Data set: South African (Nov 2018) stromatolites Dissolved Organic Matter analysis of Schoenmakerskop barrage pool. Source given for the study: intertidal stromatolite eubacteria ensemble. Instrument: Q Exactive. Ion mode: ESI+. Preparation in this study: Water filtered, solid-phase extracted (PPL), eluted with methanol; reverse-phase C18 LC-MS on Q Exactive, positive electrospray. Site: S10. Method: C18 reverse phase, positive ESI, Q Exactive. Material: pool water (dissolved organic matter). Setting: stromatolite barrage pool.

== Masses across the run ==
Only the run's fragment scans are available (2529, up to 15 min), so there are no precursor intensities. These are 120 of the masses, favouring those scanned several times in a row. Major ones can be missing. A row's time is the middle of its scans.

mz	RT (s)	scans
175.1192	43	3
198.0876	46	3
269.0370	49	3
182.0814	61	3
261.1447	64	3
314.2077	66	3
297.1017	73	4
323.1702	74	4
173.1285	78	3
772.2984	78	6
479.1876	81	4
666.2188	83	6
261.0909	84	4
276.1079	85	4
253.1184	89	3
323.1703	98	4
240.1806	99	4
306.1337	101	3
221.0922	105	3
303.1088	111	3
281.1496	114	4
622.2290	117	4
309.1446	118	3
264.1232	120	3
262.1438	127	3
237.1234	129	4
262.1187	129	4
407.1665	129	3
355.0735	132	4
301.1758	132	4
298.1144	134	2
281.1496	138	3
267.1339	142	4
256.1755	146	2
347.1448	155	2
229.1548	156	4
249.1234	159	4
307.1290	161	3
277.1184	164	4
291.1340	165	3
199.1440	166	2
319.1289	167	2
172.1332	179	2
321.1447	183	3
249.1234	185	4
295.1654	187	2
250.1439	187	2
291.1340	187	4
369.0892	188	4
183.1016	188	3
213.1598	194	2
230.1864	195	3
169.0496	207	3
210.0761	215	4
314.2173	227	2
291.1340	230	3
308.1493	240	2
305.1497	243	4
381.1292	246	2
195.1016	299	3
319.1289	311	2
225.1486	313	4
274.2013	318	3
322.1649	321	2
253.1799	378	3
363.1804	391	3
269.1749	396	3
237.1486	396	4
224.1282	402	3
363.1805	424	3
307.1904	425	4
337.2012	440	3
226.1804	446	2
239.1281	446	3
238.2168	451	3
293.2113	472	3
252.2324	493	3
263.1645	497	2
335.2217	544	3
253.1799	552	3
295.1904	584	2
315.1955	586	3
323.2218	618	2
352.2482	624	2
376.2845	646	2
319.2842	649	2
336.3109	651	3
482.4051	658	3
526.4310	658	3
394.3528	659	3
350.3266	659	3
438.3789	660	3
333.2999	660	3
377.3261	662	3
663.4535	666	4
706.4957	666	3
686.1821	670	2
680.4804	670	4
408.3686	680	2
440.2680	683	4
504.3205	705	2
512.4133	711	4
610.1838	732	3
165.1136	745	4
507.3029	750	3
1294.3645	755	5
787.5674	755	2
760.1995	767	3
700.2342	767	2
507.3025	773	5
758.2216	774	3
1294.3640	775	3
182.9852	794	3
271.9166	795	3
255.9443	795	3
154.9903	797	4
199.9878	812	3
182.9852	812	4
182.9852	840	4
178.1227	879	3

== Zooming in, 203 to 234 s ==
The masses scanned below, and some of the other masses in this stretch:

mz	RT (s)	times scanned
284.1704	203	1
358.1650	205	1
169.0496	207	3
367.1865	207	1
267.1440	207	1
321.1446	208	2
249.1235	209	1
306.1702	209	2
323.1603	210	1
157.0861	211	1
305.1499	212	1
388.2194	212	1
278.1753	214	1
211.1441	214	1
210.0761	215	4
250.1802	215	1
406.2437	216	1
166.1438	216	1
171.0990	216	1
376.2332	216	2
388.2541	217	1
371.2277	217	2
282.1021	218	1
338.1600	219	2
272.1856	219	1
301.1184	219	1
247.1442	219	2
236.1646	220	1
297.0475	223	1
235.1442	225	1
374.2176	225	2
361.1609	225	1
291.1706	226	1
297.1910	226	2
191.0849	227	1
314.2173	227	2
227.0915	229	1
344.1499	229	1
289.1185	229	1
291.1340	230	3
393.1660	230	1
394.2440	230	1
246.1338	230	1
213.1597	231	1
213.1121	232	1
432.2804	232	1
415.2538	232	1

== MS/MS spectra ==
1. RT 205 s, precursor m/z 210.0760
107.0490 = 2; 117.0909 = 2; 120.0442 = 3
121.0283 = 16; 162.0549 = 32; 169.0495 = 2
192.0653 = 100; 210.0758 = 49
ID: Ion C10H12NO4+, likely [M+H]+ of C10H11NO4; structure open.
Assigned peaks:
210.0758: C10H12NO4+ precursor
192.0653: C10H10NO3+ loss of H2O
162.0549: C9H8NO2+ loss of CH4O2
121.0283: C7H5O2+ loss of C3H7NO2

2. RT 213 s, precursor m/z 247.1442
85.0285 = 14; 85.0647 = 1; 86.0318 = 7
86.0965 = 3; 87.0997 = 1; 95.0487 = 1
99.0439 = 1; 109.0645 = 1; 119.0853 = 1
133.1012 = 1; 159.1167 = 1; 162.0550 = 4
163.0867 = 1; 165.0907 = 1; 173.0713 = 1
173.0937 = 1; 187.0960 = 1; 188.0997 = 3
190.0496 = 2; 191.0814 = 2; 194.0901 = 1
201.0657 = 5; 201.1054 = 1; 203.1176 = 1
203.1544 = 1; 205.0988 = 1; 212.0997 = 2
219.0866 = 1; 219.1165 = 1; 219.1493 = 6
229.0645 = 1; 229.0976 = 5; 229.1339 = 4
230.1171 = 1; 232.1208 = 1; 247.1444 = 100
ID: Ion formula probably C14H19N2O2+.
Assigned peaks:
247.1444: C14H19N2O2+ precursor
230.1171: C14H16NO2+ loss of NH3
229.1339: C14H17N2O+ loss of H2O
219.1493: C13H19N2O+ loss of CO
203.1544: C13H19N2+ loss of CO2
203.1176: C12H15N2O+ loss of C2H4O
191.0814: C10H11N2O2+ loss of C4H8
173.0713: C10H9N2O+ loss of C4H10O
165.0907: C10H13O2+ loss of C4H6N2
163.0867: C9H11N2O+ loss of C5H8O
162.0550: C9H8NO2+ loss of C5H11N
159.1167: C12H15+ loss of C2H4N2O2
133.1012: C10H13+ loss of C4H6N2O2
119.0853: C9H11+ loss of C5H8N2O2
109.0645: C7H9O+ loss of C7H10N2O
99.0439: C5H7O2+ loss of C9H12N2
95.0487: C6H7O+ loss of C8H12N2O
86.0965: C5H12N+ loss of C9H7NO2
85.0647: C5H9O+ loss of C9H10N2O
85.0285: C4H5O2+ loss of C10H14N2

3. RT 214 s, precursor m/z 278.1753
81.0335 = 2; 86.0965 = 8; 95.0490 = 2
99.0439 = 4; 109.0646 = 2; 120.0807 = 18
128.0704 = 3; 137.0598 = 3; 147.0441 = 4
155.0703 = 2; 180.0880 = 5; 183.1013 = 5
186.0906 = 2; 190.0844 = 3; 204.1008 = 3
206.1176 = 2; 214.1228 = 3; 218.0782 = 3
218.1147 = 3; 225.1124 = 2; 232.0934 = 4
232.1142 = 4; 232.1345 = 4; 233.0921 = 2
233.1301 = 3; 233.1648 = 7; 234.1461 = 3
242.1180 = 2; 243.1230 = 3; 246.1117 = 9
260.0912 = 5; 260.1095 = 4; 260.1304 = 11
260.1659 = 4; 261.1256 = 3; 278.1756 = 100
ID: Ion formula probably C16H24NO3+.

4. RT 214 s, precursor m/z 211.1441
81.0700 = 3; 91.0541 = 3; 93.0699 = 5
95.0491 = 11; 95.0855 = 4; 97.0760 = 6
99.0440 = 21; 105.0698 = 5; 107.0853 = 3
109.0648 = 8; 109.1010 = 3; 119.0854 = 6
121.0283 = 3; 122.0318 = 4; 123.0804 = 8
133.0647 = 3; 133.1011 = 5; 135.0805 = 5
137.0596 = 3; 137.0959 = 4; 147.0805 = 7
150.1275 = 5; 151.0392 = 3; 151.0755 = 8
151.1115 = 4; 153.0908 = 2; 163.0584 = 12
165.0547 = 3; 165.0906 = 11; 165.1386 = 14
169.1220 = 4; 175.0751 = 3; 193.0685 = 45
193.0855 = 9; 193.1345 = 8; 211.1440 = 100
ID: Ion C11H19N2O2+, likely [M+H]+ of C11H18N2O2; structure open.
Assigned peaks:
211.1440: C11H19N2O2+ precursor
169.1220: C10H17O2+ loss of CH2N2
165.1386: C10H17N2+ loss of CH2O2
165.0906: C10H13O2+ loss of CH6N2
153.0908: C9H13O2+ loss of C2H6N2
151.1115: C10H15O+ loss of CH4N2O
151.0755: C9H11O2+ loss of C2H8N2
150.1275: C10H16N+ loss of CH3NO2
147.0805: C10H11O+
137.0959: C9H13O+ loss of C2H6N2O
137.0596: C8H9O2+ loss of C3H10N2
135.0805: C9H11O+ loss of C2H8N2O
133.1011: C10H13+ loss of CH6N2O2
133.0647: C9H9O+
123.0804: C8H11O+ loss of C3H8N2O
119.0854: C9H11+ loss of C2H8N2O2
109.1010: C8H13+ loss of C3H6N2O2
109.0648: C7H9O+ loss of C4H10N2O
107.0853: C8H11+ loss of C3H8N2O2
105.0698: C8H9+ loss of C3H10N2O2
99.0440: C5H7O2+ loss of C6H12N2
97.0760: C5H9N2+ loss of C6H10O2
95.0855: C7H11+ loss of C4H8N2O2
95.0491: C6H7O+ loss of C5H12N2O
93.0699: C7H9+ loss of C4H10N2O2
91.0541: C7H7+ loss of C4H12N2O2
81.0700: C6H9+ loss of C5H10N2O2

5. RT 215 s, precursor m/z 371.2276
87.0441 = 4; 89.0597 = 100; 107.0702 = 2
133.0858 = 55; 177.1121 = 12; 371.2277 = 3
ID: The ion is C16H35O9+. Class: Organooxygen compounds.
Assigned peaks:
371.2277: C16H35O9+ precursor
177.1121: C8H17O4+ loss of C8H18O5
133.0858: C6H13O3+
89.0597: C4H9O2+
87.0441: C4H7O2+

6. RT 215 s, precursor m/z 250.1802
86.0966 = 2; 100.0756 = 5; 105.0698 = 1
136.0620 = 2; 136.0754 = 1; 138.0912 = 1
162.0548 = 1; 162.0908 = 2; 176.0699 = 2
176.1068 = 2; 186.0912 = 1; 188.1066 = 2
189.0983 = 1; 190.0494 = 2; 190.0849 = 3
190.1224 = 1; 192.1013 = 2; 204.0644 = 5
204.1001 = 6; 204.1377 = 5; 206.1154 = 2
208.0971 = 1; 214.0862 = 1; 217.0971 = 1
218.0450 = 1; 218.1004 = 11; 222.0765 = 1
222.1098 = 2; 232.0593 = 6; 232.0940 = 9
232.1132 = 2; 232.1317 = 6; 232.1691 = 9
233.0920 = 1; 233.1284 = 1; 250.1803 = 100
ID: Ion formula probably C15H24NO2+.

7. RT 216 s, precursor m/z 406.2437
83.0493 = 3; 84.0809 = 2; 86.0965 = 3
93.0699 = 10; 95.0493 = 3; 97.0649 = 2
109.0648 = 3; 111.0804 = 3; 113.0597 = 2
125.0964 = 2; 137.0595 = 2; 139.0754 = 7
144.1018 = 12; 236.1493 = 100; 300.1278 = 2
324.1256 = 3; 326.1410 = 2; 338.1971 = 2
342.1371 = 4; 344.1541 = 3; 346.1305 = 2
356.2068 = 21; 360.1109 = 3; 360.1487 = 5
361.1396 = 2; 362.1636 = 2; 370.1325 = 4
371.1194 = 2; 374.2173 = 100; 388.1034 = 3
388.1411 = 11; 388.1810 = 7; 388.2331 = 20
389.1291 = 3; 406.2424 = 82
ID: Ion formula probably C19H36NO8+.
Assigned peaks:
406.2424: C19H36NO8+ precursor
388.2331: C19H34NO7+ loss of H2O
374.2173: C18H32NO7+ loss of CH4O
356.2068: C18H30NO6+
236.1493: C10H22NO5+ loss of C9H14O3
144.1018: C7H14NO2+
139.0754: C8H11O2+
93.0699: C7H9+

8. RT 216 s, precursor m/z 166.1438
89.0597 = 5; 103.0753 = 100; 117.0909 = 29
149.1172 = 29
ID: Ion C7H20NO3+, likely [M+NH4]+ of C7H16O3; structure open.
Ranked candidates for C7H16O3 [M+NH4]+:
1-ethoxy-2-(2-methoxyethoxy)ethane, CCOCCOCCOC, p=0.07
1-ethoxy-2,3-dimethoxypropane, CCOCC(COC)OC, p=0.03
something else, p=0.90
Assigned peaks:
149.1172: C7H17O3+ loss of NH3
117.0909: C6H13O2+
103.0753: C5H11O2+
89.0597: C4H9O2+

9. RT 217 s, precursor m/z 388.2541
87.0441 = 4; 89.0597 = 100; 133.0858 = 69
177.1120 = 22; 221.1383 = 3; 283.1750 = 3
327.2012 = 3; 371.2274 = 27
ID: Octaethylene glycol, OCCOCCOCCOCCOCCOCCOCCOCCO; C16H34O9, [M+NH4]+. No standard was run. Class: Organooxygen compounds.
Ranked candidates for C16H34O9 [M+NH4]+:
Octaethylene glycol, OCCOCCOCCOCCOCCOCCOCCOCCO, p=0.91
something else, p=0.09
Assigned peaks:
371.2274: C16H35O9+ loss of NH3
177.1120: C8H17O4+
133.0858: C6H13O3+
89.0597: C4H9O2+

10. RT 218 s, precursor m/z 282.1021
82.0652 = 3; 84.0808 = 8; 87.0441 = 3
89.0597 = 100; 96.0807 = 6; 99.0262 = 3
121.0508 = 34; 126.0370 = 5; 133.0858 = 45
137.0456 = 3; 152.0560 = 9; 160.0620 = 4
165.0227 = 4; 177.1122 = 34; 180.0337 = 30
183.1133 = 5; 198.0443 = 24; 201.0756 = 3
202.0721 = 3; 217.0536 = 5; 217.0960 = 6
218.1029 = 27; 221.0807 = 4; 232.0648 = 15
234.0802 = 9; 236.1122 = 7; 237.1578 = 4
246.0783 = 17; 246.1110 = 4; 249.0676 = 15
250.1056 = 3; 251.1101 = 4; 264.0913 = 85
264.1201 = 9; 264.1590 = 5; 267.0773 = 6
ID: Ion C11H16N5O2S+, likely [M+H]+ of C11H15N5O2S; structure open.
Ranked candidates for C11H15N5O2S [M+H]+:
CC(=CCNc1nc(S(C)=O)nc2nc[nH]c12)CO (in silico), p=0.16
something else, p=0.84
Assigned peaks:
264.0913: C11H14N5OS+ loss of H2O
249.0676: C10H11N5OS+•
234.0802: C10H12N5S+ loss of CH4O2
232.0648: C10H10N5S+
218.1029: C10H12N5O+ loss of CH4OS
217.0536: C10H9N4S+
198.0443: C6H8N5OS+ loss of C5H8O
183.1133: C9H15N2O2+ loss of C2HN3S
180.0337: C6H6N5S+ loss of C5H10O2
152.0560: C5H6N5O+ loss of C6H10OS
126.0370: C6H8NS+ loss of C5H8N4O2
121.0508: C5H5N4+ loss of C6H11NO2S
96.0807: C6H10N+ loss of C5H6N4O2S
84.0808: C5H10N+ loss of C6H6N4O2S

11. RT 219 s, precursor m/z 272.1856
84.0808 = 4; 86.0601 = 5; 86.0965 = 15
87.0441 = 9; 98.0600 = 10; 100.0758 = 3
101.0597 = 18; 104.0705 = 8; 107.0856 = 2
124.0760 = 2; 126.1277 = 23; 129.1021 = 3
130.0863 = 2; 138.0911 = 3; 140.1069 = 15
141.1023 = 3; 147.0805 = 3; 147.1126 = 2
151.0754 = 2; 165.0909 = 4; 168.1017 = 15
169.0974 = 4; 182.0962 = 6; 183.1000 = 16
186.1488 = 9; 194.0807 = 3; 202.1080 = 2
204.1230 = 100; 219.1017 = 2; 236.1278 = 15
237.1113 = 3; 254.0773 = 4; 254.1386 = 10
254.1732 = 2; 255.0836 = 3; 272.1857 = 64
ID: Ion formula probably C14H26NO4+.
Assigned peaks:
272.1857: C14H26NO4+ precursor
204.1230: C9H18NO4+ loss of C5H8
186.1488: C10H20NO2+ loss of C4H6O2
168.1017: C9H14NO2+ loss of C5H12O2
140.1069: C8H14NO+ loss of C6H12O3
126.1277: C8H16N+ loss of C6H10O4
104.0705: C4H10NO2+ loss of C10H16O2
101.0597: C5H9O2+ loss of C9H17NO2
98.0600: C5H8NO+ loss of C9H18O3
87.0441: C4H7O2+ loss of C10H19NO2
86.0965: C5H12N+ loss of C9H14O4
86.0601: C4H8NO+ loss of C10H18O3

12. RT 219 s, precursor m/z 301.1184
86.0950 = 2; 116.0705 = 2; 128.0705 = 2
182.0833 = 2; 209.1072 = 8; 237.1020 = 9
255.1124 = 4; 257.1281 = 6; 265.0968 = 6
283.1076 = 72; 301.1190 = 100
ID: Ion C16H17N2O4+, likely [M+H]+ of C16H16N2O4; structure open.
Ranked candidates for C16H16N2O4 [M+H]+:
O=C(O)CCc1ccnc(-c2cc(CCC(=O)O)ccn2)c1, p=0.06
Nc1ccc(-c2ccc(N)c(CC(=O)O)c2)cc1CC(=O)O, p=0.04
something else, p=0.90
Assigned peaks:
301.1190: C16H17N2O4+ precursor
283.1076: C16H15N2O3+ loss of H2O
265.0968: C16H13N2O2+ loss of 2 H2O
257.1281: C15H17N2O2+ loss of CO2
255.1124: C15H15N2O2+ loss of CH2O2
237.1020: C15H13N2O+ loss of CH2O2 + H2O
209.1072: C14H13N2+ loss of C2H4O4

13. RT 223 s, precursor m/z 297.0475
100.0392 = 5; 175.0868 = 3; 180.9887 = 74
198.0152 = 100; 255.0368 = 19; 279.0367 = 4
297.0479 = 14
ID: Ion C11H13N4O2S2+, likely [M+H]+ of C11H12N4O2S2; structure open. Class: Carboxylic acids and derivatives.
Ranked candidates for C11H12N4O2S2 [M+H]+:
CC(=O)NCC(=O)NCc1nc(-c2nccs2)cs1 (in silico), p=0.15
something else, p=0.85
Assigned peaks:
297.0479: C11H13N4O2S2+ precursor
279.0367: C11H11N4OS2+ loss of H2O
255.0368: C9H11N4OS2+ loss of C2H2O
198.0152: C7H8N3S2+ loss of C4H5NO2
180.9887: C7H5N2S2+ loss of C4H8N2O2
100.0392: C4H6NO2+ loss of C7H7N3S2

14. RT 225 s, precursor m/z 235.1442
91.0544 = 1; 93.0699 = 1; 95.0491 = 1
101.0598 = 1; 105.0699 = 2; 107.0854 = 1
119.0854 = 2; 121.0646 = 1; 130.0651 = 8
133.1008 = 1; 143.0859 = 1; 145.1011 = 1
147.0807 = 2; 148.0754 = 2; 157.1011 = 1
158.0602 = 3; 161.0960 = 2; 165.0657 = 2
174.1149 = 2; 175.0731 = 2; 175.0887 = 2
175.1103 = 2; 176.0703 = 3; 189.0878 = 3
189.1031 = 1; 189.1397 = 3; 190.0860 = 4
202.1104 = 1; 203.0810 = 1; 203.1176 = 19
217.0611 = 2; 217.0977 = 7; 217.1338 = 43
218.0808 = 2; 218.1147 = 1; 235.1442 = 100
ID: The ion is C13H19N2O2+.
Assigned peaks:
235.1442: C13H19N2O2+ precursor
217.1338: C13H17N2O+ loss of H2O
203.1176: C12H15N2O+ loss of CH4O
190.0860: C11H12NO2+ loss of C2H7N
176.0703: C10H10NO2+ loss of C3H9N
165.0657: C8H9N2O2+ loss of C5H10
158.0602: C10H8NO+
130.0651: C9H8N+ loss of C4H11NO2
119.0854: C9H11+ loss of C4H8N2O2

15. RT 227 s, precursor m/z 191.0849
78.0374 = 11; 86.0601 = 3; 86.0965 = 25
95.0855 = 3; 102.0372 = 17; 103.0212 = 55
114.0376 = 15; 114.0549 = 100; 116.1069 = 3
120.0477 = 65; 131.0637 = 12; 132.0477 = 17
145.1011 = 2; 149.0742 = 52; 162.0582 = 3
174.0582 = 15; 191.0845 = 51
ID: The ion is C7H15N2O2S+. Class: Carboxylic acids and derivatives.
Assigned peaks:
191.0845: C7H15N2O2S+ precursor
174.0582: C7H12NO2S+ loss of NH3
149.0742: C5H13N2OS+ loss of C2H2O
132.0477: C5H10NOS+ loss of C2H5NO
131.0637: C5H11N2S+ loss of C2H4O2
120.0477: C4H10NOS+ loss of C3H5NO
114.0549: C5H8NO2+ loss of C2H7NS
114.0376: C5H8NS+ loss of C2H7NO2
103.0212: C4H7OS+ loss of C3H8N2O
102.0372: C4H8NS+ loss of C3H7NO2
86.0965: C5H12N+ loss of C2H3NO2S
78.0374: C2H8NS+ loss of C5H7NO2

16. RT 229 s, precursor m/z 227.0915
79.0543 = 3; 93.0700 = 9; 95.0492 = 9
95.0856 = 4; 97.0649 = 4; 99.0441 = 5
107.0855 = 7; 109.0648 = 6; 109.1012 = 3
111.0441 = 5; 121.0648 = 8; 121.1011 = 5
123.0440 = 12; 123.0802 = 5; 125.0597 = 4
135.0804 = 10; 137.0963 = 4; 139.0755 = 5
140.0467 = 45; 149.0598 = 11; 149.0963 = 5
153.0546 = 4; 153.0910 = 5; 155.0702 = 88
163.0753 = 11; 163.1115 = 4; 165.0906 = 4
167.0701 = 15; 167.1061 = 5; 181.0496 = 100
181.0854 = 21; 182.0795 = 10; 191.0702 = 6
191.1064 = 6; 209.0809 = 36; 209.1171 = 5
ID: Ion C11H15O5+, likely [M+H]+ of C11H14O5; structure open. Class: Organooxygen compounds.
Ranked candidates for C11H14O5 [M+H]+:
COc1cc(C(=O)CCO)cc(OC)c1O, p=0.40
something else, p=0.60
Assigned peaks:
209.0809: C11H13O4+ loss of H2O
191.0702: C11H11O3+ loss of 2 H2O
181.0854: C10H13O3+ loss of CH2O2
181.0496: C9H9O4+ loss of C2H6O
167.0701: C9H11O3+ loss of C2H4O2
165.0906: C10H13O2+ loss of CH2O3
163.0753: C10H11O2+ loss of CH2O2 + H2O
155.0702: C8H11O3+ loss of C3H4O2
153.0910: C9H13O2+ loss of C2H2O3
149.0963: C10H13O+ loss of CH2O4
149.0598: C9H9O2+ loss of C2H6O3
140.0467: C7H8O3+•
139.0755: C8H11O2+ loss of C3H4O3
137.0963: C9H13O+ loss of C2H2O4
135.0804: C9H11O+ loss of C2H4O4
125.0597: C7H9O2+ loss of C4H6O3
123.0802: C8H11O+ loss of C3H4O4
123.0440: C7H7O2+ loss of C4H8O3
121.0648: C8H9O+ loss of C3H6O4
111.0441: C6H7O2+ loss of C5H8O3
109.0648: C7H9O+ loss of C4H6O4
107.0855: C8H11+ loss of C3H4O5
99.0441: C5H7O2+ loss of C6H8O3
97.0649: C6H9O+ loss of C5H6O4
95.0856: C7H11+ loss of C4H4O5
95.0492: C6H7O+ loss of C5H8O4
93.0700: C7H9+ loss of C4H6O5

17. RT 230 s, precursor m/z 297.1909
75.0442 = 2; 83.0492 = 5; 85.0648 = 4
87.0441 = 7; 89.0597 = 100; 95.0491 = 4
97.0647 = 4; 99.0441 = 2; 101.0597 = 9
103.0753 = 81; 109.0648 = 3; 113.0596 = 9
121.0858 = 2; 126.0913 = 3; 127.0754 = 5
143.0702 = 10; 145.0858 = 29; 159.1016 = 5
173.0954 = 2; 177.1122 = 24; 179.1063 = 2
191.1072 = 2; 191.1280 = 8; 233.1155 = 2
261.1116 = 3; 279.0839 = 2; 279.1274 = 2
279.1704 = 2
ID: Ion C13H29O7+, likely [M+H]+ of C13H28O7; structure open.
Assigned peaks:
191.1280: C9H19O4+ loss of C4H10O3
177.1122: C8H17O4+ loss of C5H12O3
159.1016: C8H15O3+
145.0858: C7H13O3+
143.0702: C7H11O3+
127.0754: C7H11O2+
113.0596: C6H9O2+
103.0753: C5H11O2+ loss of C8H18O5
101.0597: C5H9O2+
95.0491: C6H7O+
89.0597: C4H9O2+
87.0441: C4H7O2+
85.0648: C5H9O+
83.0492: C5H7O+

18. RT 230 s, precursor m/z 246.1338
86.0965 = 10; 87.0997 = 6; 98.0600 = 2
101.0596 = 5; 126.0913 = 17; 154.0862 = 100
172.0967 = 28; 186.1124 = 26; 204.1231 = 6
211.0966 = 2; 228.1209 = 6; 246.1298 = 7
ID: Ion C11H20NO5+, likely [M+H]+ of C11H19NO5; structure open.
Assigned peaks:
204.1231: C9H18NO4+ loss of C2H2O
186.1124: C9H16NO3+ loss of C2H4O2
172.0967: C8H14NO3+ loss of C3H6O2
154.0862: C8H12NO2+ loss of C3H8O3
126.0913: C7H12NO+ loss of C4H8O4
101.0596: C5H9O2+ loss of C6H11NO3
86.0965: C5H12N+ loss of C6H8O5

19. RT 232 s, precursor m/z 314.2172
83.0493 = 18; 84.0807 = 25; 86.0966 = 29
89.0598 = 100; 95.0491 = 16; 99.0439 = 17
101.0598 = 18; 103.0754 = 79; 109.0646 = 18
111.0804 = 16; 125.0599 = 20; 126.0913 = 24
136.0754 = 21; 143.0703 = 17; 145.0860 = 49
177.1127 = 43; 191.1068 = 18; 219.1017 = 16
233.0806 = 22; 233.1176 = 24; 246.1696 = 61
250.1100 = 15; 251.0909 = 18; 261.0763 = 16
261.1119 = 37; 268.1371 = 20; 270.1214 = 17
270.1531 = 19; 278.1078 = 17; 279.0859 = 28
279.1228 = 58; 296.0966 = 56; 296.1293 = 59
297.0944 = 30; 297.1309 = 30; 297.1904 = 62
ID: Appears at about the same time as scan 17, and together they fit one molecule, C13H28O7, as [M+H]+ there and [M+NH4]+ here. So this ion is probably C13H32NO7+.
Assigned peaks:
297.1904: C13H29O7+ loss of NH3
246.1696: C12H24NO4+
145.0860: C7H13O3+
143.0703: C7H11O3+
125.0599: C7H9O2+
111.0804: C7H11O+
109.0646: C7H9O+
103.0754: C5H11O2+
101.0598: C5H9O2+
99.0439: C5H7O2+
95.0491: C6H7O+
89.0598: C4H9O2+
83.0493: C5H7O+

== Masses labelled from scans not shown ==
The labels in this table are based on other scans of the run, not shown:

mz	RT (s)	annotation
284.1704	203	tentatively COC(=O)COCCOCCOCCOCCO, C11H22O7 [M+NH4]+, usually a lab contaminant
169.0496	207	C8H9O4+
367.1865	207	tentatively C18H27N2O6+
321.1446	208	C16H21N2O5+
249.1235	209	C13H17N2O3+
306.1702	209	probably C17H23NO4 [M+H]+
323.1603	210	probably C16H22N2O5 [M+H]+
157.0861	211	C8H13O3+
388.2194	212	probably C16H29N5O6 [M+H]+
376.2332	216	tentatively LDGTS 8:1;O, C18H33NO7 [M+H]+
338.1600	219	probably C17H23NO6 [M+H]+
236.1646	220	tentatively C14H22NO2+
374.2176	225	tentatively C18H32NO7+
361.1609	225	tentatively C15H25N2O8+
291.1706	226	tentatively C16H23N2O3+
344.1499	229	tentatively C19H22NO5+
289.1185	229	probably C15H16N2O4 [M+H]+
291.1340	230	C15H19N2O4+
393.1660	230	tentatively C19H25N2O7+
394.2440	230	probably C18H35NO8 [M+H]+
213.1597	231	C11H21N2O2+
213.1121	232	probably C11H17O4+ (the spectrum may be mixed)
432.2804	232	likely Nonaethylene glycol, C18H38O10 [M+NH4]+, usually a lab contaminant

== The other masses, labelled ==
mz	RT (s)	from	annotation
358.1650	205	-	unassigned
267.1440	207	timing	probably [M+H]+ of the molecule that gives 284.1704 (tentatively COC(=O)COCCOCCOCCOCCO), usually a lab contaminant
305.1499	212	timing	probably [M+H-H2O]+ of the molecule that gives 323.1603 (C16H22N2O5)
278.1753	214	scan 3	tentatively C16H24NO3+
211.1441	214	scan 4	probably C11H18N2O2 [M+H]+
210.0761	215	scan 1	probably C10H11NO4 [M+H]+
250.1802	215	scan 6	tentatively C15H24NO2+
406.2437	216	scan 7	tentatively C19H36NO8+
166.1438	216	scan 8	probably C7H16O3 [M+NH4]+
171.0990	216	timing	probably [M+Na]+ of the molecule that gives 166.1438 (C7H16O3)
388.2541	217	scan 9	Octaethylene glycol, C16H34O9 [M+NH4]+, usually a lab contaminant
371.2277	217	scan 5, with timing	probably [M+H]+ of the molecule that gives 388.2541 (Octaethylene glycol), usually a lab contaminant
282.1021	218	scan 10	probably C11H15N5O2S [M+H]+
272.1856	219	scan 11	tentatively C14H26NO4+
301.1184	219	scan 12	probably C16H16N2O4 [M+H]+
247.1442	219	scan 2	tentatively C14H19N2O2+
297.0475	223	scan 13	probably C11H12N4O2S2 [M+H]+
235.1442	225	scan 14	C13H19N2O2+
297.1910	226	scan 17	probably C13H28O7 [M+H]+
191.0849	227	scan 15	C7H15N2O2S+
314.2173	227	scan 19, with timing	probably [M+NH4]+ of the molecule that gives 297.1910 (C13H28O7)
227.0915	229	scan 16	probably C11H14O5 [M+H]+
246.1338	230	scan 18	probably C11H19NO5 [M+H]+
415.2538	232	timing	probably [M+H]+ of the molecule that gives 432.2804 (likely Nonaethylene glycol), usually a lab contaminant

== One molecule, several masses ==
- At 203 s, 2 masses probably come from one molecule, tentatively COC(=O)COCCOCCOCCOCCO (C11H22O7), usually a lab contaminant: 284.1704 [M+NH4]+ and 267.1440 [M+H]+.
- At 210 s, 2 masses probably come from one molecule, C16H22N2O5: 323.1603 [M+H]+ and 305.1499 [M+H-H2O]+.
- At 216 s, 2 masses probably come from one molecule, C7H16O3: 166.1438 [M+NH4]+ and 171.0990 [M+Na]+.
- At 217 s, 2 masses probably come from one molecule, Octaethylene glycol (C16H34O9), usually a lab contaminant: 388.2541 [M+NH4]+ and 371.2277 [M+H]+.
- At 226 s, 2 masses probably come from one molecule, C13H28O7: 297.1910 [M+H]+ and 314.2173 [M+NH4]+.
- At 232 s, 2 masses probably come from one molecule, likely Nonaethylene glycol (C18H38O10), usually a lab contaminant: 432.2804 [M+NH4]+ and 415.2538 [M+H]+.